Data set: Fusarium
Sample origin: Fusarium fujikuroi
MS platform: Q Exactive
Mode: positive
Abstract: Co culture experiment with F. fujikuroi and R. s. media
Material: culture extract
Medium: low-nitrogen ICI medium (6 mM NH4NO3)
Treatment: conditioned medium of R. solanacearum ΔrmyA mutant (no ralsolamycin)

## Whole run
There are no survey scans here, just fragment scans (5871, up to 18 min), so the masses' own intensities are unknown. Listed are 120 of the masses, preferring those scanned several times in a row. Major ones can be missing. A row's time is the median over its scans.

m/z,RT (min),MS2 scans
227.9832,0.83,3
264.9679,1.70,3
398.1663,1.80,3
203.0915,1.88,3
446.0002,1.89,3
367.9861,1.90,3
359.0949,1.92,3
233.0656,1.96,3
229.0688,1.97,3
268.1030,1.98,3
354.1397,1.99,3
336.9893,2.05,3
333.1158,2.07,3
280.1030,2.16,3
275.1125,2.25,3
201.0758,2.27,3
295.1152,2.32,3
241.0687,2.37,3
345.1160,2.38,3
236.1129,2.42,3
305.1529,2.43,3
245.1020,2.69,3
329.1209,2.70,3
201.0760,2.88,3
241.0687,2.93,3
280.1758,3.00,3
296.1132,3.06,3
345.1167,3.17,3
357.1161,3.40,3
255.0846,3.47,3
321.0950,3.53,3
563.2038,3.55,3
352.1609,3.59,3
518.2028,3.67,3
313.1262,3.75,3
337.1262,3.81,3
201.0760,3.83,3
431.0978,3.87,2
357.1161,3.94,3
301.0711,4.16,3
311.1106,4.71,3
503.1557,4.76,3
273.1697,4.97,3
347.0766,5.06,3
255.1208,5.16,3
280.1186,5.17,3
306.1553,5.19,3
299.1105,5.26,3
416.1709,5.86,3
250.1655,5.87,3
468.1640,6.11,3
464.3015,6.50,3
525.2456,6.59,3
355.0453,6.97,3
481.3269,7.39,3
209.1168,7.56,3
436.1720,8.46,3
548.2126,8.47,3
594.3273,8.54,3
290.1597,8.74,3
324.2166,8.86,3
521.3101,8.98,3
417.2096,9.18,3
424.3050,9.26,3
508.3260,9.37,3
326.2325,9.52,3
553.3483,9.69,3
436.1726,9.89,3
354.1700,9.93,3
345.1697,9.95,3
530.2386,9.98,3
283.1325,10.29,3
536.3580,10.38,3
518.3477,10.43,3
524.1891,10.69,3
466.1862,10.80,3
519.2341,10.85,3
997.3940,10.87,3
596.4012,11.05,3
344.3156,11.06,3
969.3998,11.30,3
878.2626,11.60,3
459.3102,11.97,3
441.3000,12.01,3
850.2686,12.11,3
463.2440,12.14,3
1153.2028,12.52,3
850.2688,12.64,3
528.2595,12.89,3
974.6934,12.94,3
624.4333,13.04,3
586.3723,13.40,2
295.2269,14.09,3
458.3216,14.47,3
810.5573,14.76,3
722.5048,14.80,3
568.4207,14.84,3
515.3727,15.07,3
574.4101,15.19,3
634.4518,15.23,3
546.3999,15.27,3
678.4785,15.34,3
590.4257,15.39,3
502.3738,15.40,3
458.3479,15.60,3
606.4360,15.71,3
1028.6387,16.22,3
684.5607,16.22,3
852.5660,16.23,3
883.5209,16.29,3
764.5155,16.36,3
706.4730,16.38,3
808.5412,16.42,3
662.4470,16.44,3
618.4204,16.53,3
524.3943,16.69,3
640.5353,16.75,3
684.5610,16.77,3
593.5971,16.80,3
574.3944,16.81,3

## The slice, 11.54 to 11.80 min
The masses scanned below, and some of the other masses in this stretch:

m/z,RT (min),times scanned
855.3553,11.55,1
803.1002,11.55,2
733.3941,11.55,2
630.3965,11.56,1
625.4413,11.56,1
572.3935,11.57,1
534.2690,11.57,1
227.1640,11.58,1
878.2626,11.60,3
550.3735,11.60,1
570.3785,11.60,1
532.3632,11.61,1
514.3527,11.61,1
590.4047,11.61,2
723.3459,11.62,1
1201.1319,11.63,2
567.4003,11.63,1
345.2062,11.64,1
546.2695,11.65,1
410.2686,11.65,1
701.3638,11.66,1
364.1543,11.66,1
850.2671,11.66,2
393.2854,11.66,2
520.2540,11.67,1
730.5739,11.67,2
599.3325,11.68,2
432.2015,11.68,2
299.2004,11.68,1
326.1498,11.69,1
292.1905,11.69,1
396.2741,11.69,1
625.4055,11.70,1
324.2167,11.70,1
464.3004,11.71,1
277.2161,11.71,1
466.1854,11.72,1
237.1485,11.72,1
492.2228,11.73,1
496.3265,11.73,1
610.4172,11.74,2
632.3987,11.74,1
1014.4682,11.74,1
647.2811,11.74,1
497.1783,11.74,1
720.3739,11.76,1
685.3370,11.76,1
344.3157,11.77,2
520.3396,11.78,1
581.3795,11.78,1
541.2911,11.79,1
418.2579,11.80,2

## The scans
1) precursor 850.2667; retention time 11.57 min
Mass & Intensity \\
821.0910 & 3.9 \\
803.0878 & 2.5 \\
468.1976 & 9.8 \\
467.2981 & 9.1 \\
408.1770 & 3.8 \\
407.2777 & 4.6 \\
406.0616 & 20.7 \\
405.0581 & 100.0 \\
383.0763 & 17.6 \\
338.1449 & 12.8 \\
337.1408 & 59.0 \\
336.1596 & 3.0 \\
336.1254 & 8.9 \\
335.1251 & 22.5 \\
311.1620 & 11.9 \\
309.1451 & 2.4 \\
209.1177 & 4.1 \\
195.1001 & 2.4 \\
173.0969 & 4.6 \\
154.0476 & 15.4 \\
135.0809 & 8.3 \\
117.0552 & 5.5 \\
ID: By mass alone: 135.0809 C9H11O+, 117.0552 C5H9O3+.

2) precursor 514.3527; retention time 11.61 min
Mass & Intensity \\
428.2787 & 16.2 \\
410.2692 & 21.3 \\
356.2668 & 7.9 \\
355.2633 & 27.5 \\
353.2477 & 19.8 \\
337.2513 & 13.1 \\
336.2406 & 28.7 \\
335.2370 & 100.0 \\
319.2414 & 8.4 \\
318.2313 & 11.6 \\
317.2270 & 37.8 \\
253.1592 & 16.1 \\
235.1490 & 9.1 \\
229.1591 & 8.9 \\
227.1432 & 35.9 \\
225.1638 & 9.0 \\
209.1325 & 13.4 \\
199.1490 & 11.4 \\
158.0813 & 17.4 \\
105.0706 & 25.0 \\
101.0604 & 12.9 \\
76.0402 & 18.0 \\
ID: By mass alone: 105.0706 C8H9+, 101.0604 C5H9O2+, 76.0402 C2H6NO2+.

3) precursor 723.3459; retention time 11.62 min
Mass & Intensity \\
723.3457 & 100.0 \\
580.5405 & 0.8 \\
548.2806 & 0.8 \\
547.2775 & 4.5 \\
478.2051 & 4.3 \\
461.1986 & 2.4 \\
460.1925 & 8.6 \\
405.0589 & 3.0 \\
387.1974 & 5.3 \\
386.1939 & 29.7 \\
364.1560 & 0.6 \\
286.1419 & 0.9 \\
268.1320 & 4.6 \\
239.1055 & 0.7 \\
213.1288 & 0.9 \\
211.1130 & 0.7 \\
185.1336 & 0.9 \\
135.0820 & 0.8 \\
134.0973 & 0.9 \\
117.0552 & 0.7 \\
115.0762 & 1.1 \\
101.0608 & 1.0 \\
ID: Ranked ion formulas (unconfirmed): C37H52N2NaO11+ 0.10.

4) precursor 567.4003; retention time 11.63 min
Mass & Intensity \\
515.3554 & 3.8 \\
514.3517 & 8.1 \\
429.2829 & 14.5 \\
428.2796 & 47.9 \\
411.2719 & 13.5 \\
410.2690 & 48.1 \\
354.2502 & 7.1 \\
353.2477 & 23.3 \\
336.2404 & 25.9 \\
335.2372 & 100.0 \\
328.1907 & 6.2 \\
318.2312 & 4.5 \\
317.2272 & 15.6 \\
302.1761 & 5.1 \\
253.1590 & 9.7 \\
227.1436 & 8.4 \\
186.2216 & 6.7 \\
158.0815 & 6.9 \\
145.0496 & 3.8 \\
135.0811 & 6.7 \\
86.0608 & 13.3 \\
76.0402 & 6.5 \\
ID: C31H55N2O7+; most likely C31H51NO7 as [M+NH4]+. No structure assigned.

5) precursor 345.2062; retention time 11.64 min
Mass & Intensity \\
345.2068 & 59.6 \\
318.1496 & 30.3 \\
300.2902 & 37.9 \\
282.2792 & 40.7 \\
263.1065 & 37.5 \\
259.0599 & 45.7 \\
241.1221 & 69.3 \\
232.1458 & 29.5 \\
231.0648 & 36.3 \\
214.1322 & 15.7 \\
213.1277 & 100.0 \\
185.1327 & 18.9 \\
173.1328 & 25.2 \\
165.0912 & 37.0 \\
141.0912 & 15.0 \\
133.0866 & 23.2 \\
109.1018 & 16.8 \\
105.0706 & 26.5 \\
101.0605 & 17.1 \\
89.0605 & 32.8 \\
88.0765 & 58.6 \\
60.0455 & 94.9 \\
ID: C21H29O4+; most likely C21H28O4 as [M+H]+. No structure assigned.
Fragment ions: 101.0605 = C5H9O2+ | 105.0706 = C8H9+ | 109.1018 = C8H13+ | 141.0912 = C8H13O2+ | 165.0912 = C10H13O2+ loss of C11H16O2 | 173.1328 = C13H17+ loss of C8H12O4 | 185.1327 = C14H17+ loss of C7H12O4 | 213.1277 = C15H17O+ loss of C6H12O3 | 232.1458 = C15H20O2+• | 241.1221 = C16H17O2+ loss of C5H12O2 | 345.2068 = C21H29O4+ (precursor)

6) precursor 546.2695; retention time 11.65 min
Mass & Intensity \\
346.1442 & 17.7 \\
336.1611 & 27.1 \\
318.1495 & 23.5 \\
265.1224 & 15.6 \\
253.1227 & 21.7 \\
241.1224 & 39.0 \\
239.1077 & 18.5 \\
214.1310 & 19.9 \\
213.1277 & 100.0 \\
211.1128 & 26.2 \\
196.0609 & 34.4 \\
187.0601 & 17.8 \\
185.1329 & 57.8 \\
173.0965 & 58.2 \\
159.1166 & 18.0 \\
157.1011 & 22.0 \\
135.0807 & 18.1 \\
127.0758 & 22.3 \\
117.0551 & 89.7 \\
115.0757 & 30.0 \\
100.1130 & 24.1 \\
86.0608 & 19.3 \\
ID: By mass alone: 157.1011 C12H13+, 127.0758 C7H11O2+, 117.0551 C5H9O3+, 115.0757 C6H11O2+, 100.1130 C6H14N+, 86.0608 C4H8NO+.

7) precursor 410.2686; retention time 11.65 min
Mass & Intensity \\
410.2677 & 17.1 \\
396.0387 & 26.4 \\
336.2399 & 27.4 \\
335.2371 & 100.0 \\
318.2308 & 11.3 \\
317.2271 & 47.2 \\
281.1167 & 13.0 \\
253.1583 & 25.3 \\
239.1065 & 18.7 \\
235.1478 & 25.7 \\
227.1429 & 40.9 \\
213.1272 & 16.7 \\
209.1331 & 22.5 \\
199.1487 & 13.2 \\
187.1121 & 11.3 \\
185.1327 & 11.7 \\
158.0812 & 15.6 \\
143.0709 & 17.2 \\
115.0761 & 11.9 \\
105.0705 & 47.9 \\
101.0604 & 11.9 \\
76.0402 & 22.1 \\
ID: Ranked ion formulas (unconfirmed): C26H36NO3+ 0.74. The first would be C26H35NO3 as [M+H]+. Under C26H36NO3+: fragments: 335.2371 C24H31O+, 317.2271 C24H29+, 239.1065 C16H15O2+, 227.1429 C16H19O+, 209.1331 C16H17+, 199.1487 C15H19+, 187.1121 C13H15O+, 185.1327 C14H17+, 158.0812 C7H12NO3+, 143.0709 C7H11O3+, 115.0761 C6H11O2+, 105.0705 C8H9+, 101.0604 C5H9O2+, 76.0402 C2H6NO2+. Neutral losses: C2H5NO2 to 335.2371.

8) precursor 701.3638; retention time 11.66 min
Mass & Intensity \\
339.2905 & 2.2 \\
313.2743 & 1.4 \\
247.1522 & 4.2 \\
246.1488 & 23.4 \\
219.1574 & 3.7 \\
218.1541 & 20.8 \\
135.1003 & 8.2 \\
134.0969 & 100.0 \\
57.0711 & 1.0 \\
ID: By mass alone: 134.0969 C9H12N+.

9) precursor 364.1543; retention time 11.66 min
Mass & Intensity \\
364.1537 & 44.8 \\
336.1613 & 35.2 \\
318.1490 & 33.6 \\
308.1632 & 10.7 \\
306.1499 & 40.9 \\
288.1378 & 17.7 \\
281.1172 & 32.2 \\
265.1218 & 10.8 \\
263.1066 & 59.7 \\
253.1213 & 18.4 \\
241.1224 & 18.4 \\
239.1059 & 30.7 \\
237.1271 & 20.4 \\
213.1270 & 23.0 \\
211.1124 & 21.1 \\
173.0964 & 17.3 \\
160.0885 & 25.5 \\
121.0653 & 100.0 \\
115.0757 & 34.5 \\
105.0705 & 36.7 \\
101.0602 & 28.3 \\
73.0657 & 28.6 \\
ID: The ion is C22H22NO4+.
Fragment ions: 73.0657 = C4H9O+ | 101.0602 = C5H9O2+ | 105.0705 = C8H9+ | 115.0757 = C6H11O2+ | 121.0653 = C8H9O+ | 160.0885 = C11H12O+• | 173.0964 = C12H13O+ loss of C10H9NO3 | 211.1124 = C15H15O+ loss of C7H7NO3 | 241.1224 = C16H17O2+ loss of C6H5NO2 | 263.1066 = C18H15O2+ loss of C4H7NO2 | 281.1172 = C18H17O3+ loss of C4H5NO | 306.1499 = C20H20NO2+ loss of C2H2O2 | 318.1490 = C21H20NO2+ loss of CH2O2 | 336.1613 = C21H22NO3+ loss of CO | 364.1537 = C22H22NO4+ (precursor)

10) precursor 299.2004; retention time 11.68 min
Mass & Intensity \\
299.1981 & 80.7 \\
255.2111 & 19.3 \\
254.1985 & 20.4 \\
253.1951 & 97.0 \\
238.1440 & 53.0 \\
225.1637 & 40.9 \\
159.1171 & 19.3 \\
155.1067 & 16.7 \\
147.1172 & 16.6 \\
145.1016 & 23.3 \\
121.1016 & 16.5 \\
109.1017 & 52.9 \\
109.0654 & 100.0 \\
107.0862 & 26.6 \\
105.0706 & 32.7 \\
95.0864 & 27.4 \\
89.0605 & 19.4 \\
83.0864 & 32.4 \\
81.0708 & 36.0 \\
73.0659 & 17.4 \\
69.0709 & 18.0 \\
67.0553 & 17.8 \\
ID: Neutral losses: CO2 to 255.2111, CH2O2 to 253.1951. By mass alone: 159.1171 C12H15+, 147.1172 C11H15+, 145.1016 C11H13+, 121.1016 C9H13+, 109.1017 C8H13+, 109.0654 C7H9O+, 107.0862 C8H11+, 105.0706 C8H9+, 95.0864 C7H11+, 89.0605 C4H9O2+, 83.0864 C6H11+, 81.0708 C6H9+.

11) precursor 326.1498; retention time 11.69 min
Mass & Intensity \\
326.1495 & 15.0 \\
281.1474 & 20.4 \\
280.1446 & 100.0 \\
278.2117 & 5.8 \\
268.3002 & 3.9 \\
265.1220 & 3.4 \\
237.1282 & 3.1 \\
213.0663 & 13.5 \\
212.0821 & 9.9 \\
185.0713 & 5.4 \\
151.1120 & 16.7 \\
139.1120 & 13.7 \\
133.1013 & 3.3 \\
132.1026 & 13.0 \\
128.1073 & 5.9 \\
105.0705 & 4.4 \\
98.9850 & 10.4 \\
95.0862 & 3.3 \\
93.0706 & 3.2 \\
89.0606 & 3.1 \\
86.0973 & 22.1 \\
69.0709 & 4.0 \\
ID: C18H20N3O3+; most likely C18H19N3O3 as [M+H]+. No structure assigned.
Candidates for C18H19N3O3 [M+H]+, with the chance of each: CCC(C)C(NC(=O)c1cc2c(cn1)[nH]c1ccccc12)C(=O)O (0.14) | other (0.86)
Fragment ions: 86.0973 = C5H12N+ | 105.0705 = C8H9+ | 128.1073 = C7H14NO+ loss of C11H6N2O2 | 132.1026 = C6H14NO2+ loss of C12H6N2O | 139.1120 = C9H15O+ loss of C9H5N3O2 | 151.1120 = C10H15O+ loss of C8H5N3O2 | 185.0713 = C11H9N2O+ loss of C7H11NO2 | 212.0821 = C12H10N3O+ loss of C6H10O2 | 213.0663 = C12H9N2O2+ loss of C6H11NO | 280.1446 = C17H18N3O+ loss of CH2O2 | 326.1495 = C18H20N3O3+ (precursor)

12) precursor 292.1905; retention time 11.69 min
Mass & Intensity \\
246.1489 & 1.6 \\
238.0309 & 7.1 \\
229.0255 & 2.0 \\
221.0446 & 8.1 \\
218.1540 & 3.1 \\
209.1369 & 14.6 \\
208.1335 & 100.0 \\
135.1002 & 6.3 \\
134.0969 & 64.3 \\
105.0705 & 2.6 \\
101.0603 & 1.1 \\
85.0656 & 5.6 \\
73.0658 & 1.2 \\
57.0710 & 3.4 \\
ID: C17H26NO3+; most likely C17H25NO3 as [M+H]+. No structure assigned. Class: Carboxylic acids and derivatives.
Fragment ions: 85.0656 = C5H9O+ | 134.0969 = C9H12N+ loss of C8H14O3 | 208.1335 = C12H18NO2+ loss of C5H8O

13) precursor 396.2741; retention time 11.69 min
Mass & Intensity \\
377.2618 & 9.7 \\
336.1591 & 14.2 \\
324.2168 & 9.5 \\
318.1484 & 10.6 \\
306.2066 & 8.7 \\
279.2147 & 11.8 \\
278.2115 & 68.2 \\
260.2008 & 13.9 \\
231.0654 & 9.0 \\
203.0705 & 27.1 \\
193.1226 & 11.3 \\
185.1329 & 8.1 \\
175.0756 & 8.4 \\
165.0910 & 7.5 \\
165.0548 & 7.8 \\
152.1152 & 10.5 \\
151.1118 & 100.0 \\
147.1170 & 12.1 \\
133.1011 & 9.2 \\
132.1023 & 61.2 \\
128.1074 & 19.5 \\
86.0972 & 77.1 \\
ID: C22H38NO5+; most likely C22H37NO5 as [M+H]+. No structure assigned. Class: Carboxylic acids and derivatives.
Fragment ions: 86.0972 = C5H12N+ | 128.1074 = C7H14NO+ | 132.1023 = C6H14NO2+ | 133.1011 = C10H13+ | 147.1170 = C11H15+ | 151.1118 = C10H15O+ | 165.0548 = C9H9O3+ | 165.0910 = C10H13O2+ | 175.0756 = C11H11O2+ | 185.1329 = C14H17+ | 193.1226 = C12H17O2+ | 203.0705 = C12H11O3+ | 260.2008 = C17H26NO+ loss of C5H12O4 | 278.2115 = C17H28NO2+ loss of C5H10O3 | 306.2066 = C18H28NO3+ loss of C4H10O2 | 324.2168 = C18H30NO4+ loss of C4H8O

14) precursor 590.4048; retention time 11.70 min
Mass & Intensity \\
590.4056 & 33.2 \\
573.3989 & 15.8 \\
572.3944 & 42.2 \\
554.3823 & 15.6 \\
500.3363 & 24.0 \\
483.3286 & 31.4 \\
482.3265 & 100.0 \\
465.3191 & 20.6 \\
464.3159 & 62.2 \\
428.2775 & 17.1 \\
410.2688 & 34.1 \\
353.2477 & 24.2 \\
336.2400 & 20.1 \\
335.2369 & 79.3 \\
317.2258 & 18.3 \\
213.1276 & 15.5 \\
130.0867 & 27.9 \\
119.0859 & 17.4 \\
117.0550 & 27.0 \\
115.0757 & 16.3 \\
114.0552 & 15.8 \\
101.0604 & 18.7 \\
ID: Ion formula probably C34H56NO7+.
Fragment ions: 101.0604 = C5H9O2+ | 114.0552 = C5H8NO2+ | 115.0757 = C6H11O2+ | 117.0550 = C5H9O3+ | 119.0859 = C9H11+ | 130.0867 = C6H12NO2+ | 213.1276 = C15H17O+ | 353.2477 = C24H33O2+ | 410.2688 = C23H38O6+• | 428.2775 = C23H40O7+• | 464.3159 = C27H44O6+• | 482.3265 = C27H46O7+• | 572.3944 = C34H54NO6+ loss of H2O | 590.4056 = C34H56NO7+ (precursor)

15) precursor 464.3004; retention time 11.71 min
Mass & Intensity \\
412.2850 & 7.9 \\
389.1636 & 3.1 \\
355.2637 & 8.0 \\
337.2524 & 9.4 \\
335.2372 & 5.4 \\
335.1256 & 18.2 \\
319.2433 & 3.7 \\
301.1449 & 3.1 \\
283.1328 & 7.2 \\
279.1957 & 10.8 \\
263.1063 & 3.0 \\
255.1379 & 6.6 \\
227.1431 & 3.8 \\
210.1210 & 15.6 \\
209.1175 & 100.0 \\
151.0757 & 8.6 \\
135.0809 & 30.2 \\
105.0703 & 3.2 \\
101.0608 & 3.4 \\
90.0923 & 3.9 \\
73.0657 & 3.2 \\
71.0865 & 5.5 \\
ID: C26H42NO6+; most likely C26H38O6 as [M+NH4]+. No structure assigned. Class: Benzene and substituted derivatives.
Fragment ions: 71.0865 = C5H11+ | 135.0809 = C9H11O+ | 151.0757 = C9H11O2+ | 209.1175 = C12H17O3+ | 255.1379 = C17H19O2+ | 279.1957 = C17H27O3+ loss of C9H15NO3 | 335.2372 = C24H31O+ | 337.2524 = C24H33O+ | 355.2637 = C24H35O2+ loss of C2H7NO4

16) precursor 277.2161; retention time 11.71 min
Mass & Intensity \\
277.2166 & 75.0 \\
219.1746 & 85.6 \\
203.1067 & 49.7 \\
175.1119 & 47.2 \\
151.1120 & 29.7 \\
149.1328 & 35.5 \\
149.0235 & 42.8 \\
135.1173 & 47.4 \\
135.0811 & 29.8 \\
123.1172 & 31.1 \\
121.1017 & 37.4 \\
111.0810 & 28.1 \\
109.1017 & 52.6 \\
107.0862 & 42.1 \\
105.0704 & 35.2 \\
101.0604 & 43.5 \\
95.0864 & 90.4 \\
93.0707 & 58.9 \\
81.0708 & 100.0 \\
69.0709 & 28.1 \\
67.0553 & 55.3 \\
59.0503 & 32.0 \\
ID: By mass alone: 149.1328 C11H17+, 135.1173 C10H15+, 135.0811 C9H11O+, 123.1172 C9H15+, 121.1017 C9H13+, 111.0810 C7H11O+, 109.1017 C8H13+, 107.0862 C8H11+, 105.0704 C8H9+, 101.0604 C5H9O2+, 95.0864 C7H11+, 93.0707 C7H9+, 81.0708 C6H9+.

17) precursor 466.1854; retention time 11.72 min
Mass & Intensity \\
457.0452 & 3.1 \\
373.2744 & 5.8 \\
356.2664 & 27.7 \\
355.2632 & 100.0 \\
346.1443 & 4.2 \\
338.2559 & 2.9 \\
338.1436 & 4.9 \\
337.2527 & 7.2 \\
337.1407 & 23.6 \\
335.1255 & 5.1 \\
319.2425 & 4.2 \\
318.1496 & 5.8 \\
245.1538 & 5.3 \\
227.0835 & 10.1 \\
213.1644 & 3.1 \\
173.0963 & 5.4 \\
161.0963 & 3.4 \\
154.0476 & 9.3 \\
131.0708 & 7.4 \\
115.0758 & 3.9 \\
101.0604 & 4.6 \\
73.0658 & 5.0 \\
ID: By mass alone: 131.0708 C6H11O3+, 73.0658 C4H9O+.

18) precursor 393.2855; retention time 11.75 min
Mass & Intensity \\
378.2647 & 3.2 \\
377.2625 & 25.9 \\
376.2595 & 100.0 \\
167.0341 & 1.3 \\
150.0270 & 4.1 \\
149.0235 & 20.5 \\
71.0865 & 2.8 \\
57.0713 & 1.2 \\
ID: Ion formula probably C21H37N4O3+.
Candidates for C21H33N3O3 [M+NH4]+, with the chance of each: CC(C)(C)C(=O)Nc1cc(NC(=O)C(C)(C)C)cc(NC(=O)C(C)(C)C)c1 (0.25) | other (0.75)
Fragment ions: 149.0235 = C8H5O3+ | 376.2595 = C21H34N3O3+ loss of NH3

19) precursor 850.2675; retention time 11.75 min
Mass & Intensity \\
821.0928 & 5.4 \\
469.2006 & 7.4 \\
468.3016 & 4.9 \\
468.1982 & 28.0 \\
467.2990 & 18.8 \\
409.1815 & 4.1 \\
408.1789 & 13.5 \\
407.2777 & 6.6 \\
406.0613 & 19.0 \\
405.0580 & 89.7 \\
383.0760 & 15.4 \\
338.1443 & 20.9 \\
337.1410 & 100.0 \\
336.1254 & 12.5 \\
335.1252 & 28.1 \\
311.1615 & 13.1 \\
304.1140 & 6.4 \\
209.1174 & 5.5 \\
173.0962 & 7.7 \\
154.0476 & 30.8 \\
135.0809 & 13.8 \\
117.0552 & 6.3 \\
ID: By mass alone: 135.0809 C9H11O+, 117.0552 C5H9O3+.

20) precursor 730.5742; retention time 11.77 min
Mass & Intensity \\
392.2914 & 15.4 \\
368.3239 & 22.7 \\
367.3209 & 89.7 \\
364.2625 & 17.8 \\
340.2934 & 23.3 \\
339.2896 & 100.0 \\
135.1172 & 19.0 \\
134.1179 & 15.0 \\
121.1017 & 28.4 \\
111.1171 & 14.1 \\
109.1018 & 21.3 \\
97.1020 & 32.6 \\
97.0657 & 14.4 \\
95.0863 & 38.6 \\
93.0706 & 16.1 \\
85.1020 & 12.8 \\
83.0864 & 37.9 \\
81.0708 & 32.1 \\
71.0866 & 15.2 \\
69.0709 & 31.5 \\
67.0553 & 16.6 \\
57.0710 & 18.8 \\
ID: The ion is C41H81NO7P+. Class: Glycerophospholipids.
Fragment ions: 57.0710 = C4H9+ | 67.0553 = C5H7+ | 69.0709 = C5H9+ | 71.0866 = C5H11+ | 81.0708 = C6H9+ | 83.0864 = C6H11+ | 85.1020 = C6H13+ | 93.0706 = C7H9+ | 95.0863 = C7H11+ | 97.0657 = C6H9O+ | 97.1020 = C7H13+ | 109.1018 = C8H13+ | 111.1171 = C8H15+ | 121.1017 = C9H13+ | 134.1179 = C6H16NO2+ | 135.1172 = C10H15+ | 339.2896 = C21H39O3+ | 364.2625 = C18H39NO4P+ | 367.3209 = C23H43O3+

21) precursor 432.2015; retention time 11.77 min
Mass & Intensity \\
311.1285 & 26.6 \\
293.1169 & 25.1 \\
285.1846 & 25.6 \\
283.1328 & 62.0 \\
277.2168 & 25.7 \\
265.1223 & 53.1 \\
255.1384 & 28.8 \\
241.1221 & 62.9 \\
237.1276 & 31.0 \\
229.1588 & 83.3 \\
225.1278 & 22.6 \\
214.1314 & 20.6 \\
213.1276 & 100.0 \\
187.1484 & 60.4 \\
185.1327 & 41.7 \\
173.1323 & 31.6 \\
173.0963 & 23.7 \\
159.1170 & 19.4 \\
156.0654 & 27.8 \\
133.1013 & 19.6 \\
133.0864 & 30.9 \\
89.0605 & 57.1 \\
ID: Ion formula probably C23H30NO7+.
Fragment ions: 89.0605 = C4H9O2+ | 133.0864 = C6H13O3+ | 133.1013 = C10H13+ | 156.0654 = C7H10NO3+ | 159.1170 = C12H15+ | 173.0963 = C12H13O+ | 173.1323 = C13H17+ | 185.1327 = C14H17+ | 187.1484 = C14H19+ | 213.1276 = C15H17O+ | 225.1278 = C16H17O+ | 229.1588 = C16H21O+ | 237.1276 = C17H17O+ loss of C6H13NO6 | 241.1221 = C16H17O2+ loss of C7H13NO5 | 255.1384 = C17H19O2+ loss of C6H11NO5 | 265.1223 = C18H17O2+ loss of C5H13NO5 | 283.1328 = C18H19O3+ loss of C5H11NO4 | 311.1285 = C19H19O4+ loss of C4H11NO3

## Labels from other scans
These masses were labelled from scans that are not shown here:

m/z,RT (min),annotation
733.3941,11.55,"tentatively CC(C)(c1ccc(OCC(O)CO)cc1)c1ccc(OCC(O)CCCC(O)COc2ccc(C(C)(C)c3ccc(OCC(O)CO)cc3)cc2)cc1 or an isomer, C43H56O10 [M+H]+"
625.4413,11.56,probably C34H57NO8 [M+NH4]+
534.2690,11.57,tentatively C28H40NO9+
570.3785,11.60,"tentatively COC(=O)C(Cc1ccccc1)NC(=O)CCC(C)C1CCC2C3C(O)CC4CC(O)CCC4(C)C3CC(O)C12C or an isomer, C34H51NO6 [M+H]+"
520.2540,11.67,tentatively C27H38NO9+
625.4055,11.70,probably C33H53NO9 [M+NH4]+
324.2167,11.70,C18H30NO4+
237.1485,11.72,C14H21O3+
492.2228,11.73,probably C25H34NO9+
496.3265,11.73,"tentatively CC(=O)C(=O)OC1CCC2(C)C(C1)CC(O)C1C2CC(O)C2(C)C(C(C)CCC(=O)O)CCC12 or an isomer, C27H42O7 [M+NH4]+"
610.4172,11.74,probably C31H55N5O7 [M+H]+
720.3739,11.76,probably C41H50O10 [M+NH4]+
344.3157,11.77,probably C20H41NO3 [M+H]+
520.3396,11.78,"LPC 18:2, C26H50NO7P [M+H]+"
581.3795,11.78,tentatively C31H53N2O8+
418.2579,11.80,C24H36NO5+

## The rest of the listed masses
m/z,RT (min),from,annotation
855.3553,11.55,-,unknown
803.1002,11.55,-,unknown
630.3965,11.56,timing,probably [M+Na]+ of the molecule that gives 625.4413 (C34H57NO8)
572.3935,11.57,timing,probably [M+H-2H2O]+ of the molecule that gives 625.4413 (C34H57NO8)
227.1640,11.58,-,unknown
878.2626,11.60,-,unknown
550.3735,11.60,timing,probably [M+H]+ of the molecule that gives 567.4003 (C31H51NO7)
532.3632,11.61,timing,probably [M+H-H2O]+ of the molecule that gives 567.4003 (C31H51NO7)
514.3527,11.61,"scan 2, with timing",probably [M+H-2H2O]+ of the molecule that gives 567.4003 (C31H51NO7)
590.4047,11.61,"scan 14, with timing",probably [M+H-H2O]+ of the molecule that gives 625.4413 (C34H57NO8)
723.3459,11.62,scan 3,unknown
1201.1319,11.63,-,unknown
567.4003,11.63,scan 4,probably C31H51NO7 [M+NH4]+
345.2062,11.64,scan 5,probably C21H28O4 [M+H]+
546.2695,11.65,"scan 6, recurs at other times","unknown (perhaps background, or a peak's tail)"
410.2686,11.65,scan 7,unknown
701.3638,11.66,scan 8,unknown
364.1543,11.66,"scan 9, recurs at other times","C22H22NO4+ (perhaps background, or a peak's tail)"
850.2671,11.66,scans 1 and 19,unknown
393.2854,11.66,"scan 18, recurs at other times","tentatively C21H37N4O3+ (perhaps background, or a peak's tail)"
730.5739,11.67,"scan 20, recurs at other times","C41H81NO7P+ (perhaps background, or a peak's tail)"
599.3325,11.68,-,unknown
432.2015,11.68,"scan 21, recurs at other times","tentatively C23H30NO7+ (perhaps background, or a peak's tail)"
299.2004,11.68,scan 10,unknown
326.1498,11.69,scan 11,probably C18H19N3O3 [M+H]+
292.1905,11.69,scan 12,probably C17H25NO3 [M+H]+
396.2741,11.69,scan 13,probably C22H37NO5 [M+H]+
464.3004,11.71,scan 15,probably C26H38O6 [M+NH4]+
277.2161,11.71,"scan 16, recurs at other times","unknown (perhaps background, or a peak's tail)"
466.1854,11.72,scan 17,unknown
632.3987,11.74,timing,probably [M+Na]+ of the molecule that gives 610.4172 (C31H55N5O7)
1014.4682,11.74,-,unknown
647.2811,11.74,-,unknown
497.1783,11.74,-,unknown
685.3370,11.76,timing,probably [M+H-H2O]+ of the molecule that gives 720.3739 (C41H50O10)
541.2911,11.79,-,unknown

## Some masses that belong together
- At 11.56 min, 4 masses probably come from one molecule, C34H57NO8: 625.4413 [M+NH4]+, 630.3965 [M+Na]+, 590.4047 [M+H-H2O]+ and 572.3935 [M+H-2H2O]+.
- At 11.63 min, 4 masses probably come from one molecule, C31H51NO7: 567.4003 [M+NH4]+, 550.3735 [M+H]+, 532.3632 [M+H-H2O]+ and 514.3527 [M+H-2H2O]+.
- At 11.74 min, 2 masses probably come from one molecule, C31H55N5O7: 610.4172 [M+H]+ and 632.3987 [M+Na]+.
- At 11.76 min, 2 masses probably come from one molecule, C41H50O10: 720.3739 [M+NH4]+ and 685.3370 [M+H-H2O]+.